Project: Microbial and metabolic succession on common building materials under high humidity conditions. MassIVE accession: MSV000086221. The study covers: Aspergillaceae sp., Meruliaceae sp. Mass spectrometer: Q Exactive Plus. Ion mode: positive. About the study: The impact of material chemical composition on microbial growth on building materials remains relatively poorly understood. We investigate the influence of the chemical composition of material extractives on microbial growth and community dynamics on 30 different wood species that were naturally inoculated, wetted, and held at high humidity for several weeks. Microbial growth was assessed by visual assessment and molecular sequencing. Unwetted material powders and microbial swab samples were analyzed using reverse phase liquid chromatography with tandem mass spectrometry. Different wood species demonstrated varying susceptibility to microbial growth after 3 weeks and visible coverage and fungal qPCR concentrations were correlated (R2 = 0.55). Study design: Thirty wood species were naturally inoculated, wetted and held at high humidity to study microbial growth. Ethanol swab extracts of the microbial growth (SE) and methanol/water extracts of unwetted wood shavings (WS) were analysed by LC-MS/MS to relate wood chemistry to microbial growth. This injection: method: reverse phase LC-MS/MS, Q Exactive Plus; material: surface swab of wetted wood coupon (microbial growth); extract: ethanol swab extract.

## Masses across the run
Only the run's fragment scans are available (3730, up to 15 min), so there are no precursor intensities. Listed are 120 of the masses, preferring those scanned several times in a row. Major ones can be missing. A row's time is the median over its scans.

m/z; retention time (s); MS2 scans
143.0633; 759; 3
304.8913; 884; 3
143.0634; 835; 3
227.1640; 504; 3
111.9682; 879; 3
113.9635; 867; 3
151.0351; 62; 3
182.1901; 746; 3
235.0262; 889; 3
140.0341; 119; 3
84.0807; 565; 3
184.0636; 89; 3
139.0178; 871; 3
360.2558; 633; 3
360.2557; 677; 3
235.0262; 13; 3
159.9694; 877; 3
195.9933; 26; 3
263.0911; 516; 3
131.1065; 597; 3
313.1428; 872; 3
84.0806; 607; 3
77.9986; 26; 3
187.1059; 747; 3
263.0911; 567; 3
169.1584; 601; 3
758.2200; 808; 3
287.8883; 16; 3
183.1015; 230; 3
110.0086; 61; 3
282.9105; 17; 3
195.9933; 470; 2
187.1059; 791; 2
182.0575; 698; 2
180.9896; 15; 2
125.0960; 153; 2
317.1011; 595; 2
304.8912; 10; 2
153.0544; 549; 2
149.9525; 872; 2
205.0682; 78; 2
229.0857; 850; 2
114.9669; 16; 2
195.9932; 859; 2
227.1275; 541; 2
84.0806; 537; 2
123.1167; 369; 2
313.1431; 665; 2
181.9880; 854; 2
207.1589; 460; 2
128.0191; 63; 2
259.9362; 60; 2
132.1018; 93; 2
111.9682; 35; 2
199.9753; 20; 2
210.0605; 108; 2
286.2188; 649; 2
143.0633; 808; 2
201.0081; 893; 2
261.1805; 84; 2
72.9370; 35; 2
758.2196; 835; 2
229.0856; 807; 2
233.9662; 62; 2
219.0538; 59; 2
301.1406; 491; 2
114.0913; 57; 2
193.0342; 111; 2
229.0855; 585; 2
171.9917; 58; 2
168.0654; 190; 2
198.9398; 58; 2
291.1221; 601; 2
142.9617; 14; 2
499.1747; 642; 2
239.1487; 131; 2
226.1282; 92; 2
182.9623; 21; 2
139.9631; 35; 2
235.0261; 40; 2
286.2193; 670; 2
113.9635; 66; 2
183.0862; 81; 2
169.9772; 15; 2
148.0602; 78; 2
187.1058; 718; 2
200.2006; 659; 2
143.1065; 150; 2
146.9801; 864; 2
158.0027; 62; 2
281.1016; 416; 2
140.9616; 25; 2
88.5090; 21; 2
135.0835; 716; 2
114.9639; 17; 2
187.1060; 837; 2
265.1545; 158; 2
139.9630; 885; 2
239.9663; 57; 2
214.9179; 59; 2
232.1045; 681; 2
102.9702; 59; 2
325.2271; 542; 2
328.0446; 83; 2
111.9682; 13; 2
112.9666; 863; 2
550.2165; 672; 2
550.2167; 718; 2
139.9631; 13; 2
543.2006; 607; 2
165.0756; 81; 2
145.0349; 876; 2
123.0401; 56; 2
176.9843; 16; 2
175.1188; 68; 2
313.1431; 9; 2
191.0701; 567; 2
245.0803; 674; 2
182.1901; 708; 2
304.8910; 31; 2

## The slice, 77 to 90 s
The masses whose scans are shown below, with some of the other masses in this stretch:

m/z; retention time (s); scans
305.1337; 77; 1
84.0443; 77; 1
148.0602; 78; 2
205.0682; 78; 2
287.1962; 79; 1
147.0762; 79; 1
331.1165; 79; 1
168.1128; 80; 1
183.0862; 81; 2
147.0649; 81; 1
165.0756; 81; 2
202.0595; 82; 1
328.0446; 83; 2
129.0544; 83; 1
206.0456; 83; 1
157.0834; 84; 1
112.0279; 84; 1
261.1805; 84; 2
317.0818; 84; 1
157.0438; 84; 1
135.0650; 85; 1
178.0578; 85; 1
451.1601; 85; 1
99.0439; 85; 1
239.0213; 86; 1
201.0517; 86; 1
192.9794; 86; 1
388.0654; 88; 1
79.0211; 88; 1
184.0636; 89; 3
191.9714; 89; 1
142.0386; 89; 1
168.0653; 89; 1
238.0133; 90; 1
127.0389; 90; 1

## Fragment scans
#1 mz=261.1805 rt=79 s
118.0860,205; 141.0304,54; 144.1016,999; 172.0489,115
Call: Small ions: 144.1016 C7H14NO2+, 118.0860 C5H12NO2+. Ranked ion formulas (unconfirmed): C12H25N2O4+ 0.39. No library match.

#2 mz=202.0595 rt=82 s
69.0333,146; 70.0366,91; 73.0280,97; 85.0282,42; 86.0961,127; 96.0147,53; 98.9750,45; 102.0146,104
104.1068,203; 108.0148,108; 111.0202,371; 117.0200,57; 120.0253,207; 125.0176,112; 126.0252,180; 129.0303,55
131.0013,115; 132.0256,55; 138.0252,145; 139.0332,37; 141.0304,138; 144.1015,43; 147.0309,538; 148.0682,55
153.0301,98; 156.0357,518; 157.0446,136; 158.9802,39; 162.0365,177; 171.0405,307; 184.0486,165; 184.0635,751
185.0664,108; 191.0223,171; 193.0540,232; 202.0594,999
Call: Neutral losses: H2O to 184.0486. Small ions: 85.0282 C4H5O2+, 73.0280 C3H5O2+, 69.0333 C4H5O+. No formula scored well. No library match.

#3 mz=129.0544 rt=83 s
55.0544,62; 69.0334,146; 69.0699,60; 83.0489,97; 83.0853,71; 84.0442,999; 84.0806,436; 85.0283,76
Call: Neutral losses: C2H4O2 to 69.0334. Small ions: 85.0283 C4H5O2+, 84.0442 C4H6NO+, 83.0489 C5H7O+, 69.0699 C5H9+, 69.0334 C4H5O+, 55.0544 C4H7+. Often a marker: 84.0442 (glutamate or glutamine fragment); isomers are possible. No formula scored well. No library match.

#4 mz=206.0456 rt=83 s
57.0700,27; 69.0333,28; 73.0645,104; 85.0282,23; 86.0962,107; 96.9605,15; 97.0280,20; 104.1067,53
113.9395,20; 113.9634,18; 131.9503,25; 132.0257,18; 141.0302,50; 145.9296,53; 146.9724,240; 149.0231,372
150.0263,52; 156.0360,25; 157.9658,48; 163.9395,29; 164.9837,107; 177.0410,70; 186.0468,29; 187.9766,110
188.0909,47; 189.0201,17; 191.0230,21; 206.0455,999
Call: Tentative composition C5H13NNaO4S+.

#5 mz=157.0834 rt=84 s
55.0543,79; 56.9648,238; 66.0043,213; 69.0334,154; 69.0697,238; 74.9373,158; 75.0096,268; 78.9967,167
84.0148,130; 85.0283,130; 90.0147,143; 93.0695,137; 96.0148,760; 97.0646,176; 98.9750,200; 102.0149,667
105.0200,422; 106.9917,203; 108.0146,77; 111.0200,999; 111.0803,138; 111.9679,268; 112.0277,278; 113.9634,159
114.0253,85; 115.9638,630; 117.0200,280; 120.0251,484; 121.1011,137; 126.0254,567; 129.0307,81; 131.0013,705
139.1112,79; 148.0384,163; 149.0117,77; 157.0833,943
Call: Tentative composition C6H14NaO3+. A better scan would help confirm this. Much of the strong signal is not assigned to this ion.

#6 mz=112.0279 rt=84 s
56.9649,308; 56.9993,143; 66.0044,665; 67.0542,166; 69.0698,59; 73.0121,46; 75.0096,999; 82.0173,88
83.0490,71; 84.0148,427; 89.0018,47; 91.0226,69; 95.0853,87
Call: No formula scored well. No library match.

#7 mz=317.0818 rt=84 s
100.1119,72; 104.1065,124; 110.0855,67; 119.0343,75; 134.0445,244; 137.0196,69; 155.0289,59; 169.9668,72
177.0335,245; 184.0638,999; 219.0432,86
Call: Small ions: 104.1065 C5H14NO+, 100.1119 C6H14N+. No formula scored well. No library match.

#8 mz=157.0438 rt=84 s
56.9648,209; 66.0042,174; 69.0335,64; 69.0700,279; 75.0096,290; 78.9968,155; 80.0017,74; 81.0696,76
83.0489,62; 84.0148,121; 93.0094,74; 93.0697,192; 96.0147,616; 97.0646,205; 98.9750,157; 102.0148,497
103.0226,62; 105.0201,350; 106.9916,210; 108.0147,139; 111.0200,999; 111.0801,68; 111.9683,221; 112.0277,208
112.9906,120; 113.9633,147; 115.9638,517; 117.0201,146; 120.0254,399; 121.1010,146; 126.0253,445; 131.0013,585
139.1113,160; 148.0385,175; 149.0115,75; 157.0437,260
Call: Neutral losses: C6H6 to 78.9968. Small ions: 97.0646 C6H9O+, 83.0489 C5H7O+, 81.0696 C6H9+, 69.0700 C5H9+, 69.0335 C4H5O+. No formula scored well. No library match.

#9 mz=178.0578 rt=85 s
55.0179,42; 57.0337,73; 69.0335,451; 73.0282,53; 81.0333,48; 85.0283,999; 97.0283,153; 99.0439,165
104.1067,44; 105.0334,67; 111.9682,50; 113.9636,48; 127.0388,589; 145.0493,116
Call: Small ions: 99.0439 C5H7O2+, 97.0283 C5H5O2+, 85.0283 C4H5O2+, 73.0282 C3H5O2+, 69.0335 C4H5O+, 57.0337 C3H5O+. No formula scored well. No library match.

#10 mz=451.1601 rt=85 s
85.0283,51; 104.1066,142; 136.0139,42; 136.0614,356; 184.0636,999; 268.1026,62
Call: Small ions: 136.0614 C5H6N5+, 104.1066 C5H14NO+, 85.0283 C4H5O2+. Often a marker: 136.0614 (protonated adenine); isomers are possible. No formula scored well. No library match.

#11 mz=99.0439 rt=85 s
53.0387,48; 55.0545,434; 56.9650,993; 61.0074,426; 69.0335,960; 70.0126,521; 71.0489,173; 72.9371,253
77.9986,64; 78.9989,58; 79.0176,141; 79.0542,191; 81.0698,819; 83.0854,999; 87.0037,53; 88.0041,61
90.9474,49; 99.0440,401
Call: Tentative composition C5H7O2+. Possibly formed in the source. Much of the strong signal is not assigned to this ion.

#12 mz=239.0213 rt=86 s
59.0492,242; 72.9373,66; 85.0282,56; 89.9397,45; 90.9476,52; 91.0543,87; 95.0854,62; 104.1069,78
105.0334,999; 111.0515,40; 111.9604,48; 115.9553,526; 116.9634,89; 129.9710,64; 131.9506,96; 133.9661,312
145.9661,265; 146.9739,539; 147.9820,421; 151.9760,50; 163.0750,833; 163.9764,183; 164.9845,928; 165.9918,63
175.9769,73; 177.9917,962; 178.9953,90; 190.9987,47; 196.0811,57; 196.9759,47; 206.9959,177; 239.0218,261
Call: Reads as iron adduct ion (FeC6H15O6+). Estimated probability 0.79.

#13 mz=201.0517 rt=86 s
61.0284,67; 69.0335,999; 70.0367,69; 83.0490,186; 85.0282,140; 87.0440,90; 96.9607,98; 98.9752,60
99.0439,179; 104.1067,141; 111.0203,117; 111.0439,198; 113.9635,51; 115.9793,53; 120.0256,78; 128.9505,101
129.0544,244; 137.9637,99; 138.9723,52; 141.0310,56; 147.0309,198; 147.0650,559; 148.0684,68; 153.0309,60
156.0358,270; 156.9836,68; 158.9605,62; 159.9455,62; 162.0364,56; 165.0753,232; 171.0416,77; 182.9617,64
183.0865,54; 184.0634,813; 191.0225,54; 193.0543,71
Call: Neutral losses: HCl to 165.0753. Small ions: 129.0544 C6H9O3+, 111.0439 C6H7O2+, 99.0439 C5H7O2+, 87.0440 C4H7O2+, 85.0282 C4H5O2+, 83.0490 C5H7O+, 69.0335 C4H5O+, 61.0284 C2H5O2+. No formula scored well. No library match.

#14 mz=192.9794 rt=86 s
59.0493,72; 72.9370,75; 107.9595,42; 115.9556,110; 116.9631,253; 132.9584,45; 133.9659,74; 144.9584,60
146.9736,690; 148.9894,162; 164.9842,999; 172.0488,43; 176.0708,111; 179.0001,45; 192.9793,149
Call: Likely inorganic or metal-containing ion. Estimated probability 0.80.

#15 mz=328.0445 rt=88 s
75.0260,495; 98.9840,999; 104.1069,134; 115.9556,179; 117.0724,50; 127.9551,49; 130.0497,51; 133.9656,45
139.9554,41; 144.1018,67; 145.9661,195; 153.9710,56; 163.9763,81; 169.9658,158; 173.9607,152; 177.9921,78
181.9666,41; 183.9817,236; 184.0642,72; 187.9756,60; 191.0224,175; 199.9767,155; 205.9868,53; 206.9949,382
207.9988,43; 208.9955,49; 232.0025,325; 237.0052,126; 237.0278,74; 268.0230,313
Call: Neutral losses: C2H4O2 to 268.0230. Small ions: 144.1018 C7H14NO2+, 130.0497 C5H8NO3+, 104.1069 C5H14NO+. No formula scored well. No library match.

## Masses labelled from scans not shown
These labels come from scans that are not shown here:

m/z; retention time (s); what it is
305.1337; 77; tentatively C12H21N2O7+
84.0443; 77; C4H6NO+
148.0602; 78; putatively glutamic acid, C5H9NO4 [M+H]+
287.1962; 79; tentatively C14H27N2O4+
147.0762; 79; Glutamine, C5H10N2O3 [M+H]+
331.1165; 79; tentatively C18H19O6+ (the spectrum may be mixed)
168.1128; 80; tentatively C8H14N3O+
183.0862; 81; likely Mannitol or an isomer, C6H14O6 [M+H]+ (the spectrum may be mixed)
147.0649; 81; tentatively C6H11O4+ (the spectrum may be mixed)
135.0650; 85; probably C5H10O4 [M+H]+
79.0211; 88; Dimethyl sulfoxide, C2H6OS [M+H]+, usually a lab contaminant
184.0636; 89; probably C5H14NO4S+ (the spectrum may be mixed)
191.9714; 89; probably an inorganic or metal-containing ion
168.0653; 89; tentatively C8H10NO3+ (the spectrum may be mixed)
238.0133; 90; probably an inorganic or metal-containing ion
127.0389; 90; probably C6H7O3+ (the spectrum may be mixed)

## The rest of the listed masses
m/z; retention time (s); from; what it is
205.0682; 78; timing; probably [M+Na]+ of the molecule that gives 183.0862 (likely Mannitol or an isomer)
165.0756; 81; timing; probably [M+H-H2O]+ of the molecule that gives 183.0862 (likely Mannitol or an isomer)
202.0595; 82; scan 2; unassigned
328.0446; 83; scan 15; unassigned
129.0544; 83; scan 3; unassigned
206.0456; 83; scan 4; tentatively C5H13NNaO4S+
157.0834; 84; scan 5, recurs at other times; tentatively C6H14NaO3+ (the spectrum may be mixed) (perhaps background, or a peak's tail)
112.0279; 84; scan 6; unassigned
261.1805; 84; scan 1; unassigned
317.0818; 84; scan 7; unassigned
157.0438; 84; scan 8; unassigned
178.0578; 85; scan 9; unassigned
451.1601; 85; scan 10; unassigned
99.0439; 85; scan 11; tentatively C5H7O2+ (the spectrum may be mixed)
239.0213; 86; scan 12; probably an iron adduct ion
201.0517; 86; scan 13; unassigned
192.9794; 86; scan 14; probably an inorganic or metal-containing ion
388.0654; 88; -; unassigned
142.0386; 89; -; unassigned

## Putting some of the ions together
- At 81 s, 3 masses probably come from one molecule, likely Mannitol or an isomer (C6H14O6): 183.0862 [M+H]+, 205.0682 [M+Na]+ and 165.0756 [M+H-H2O]+.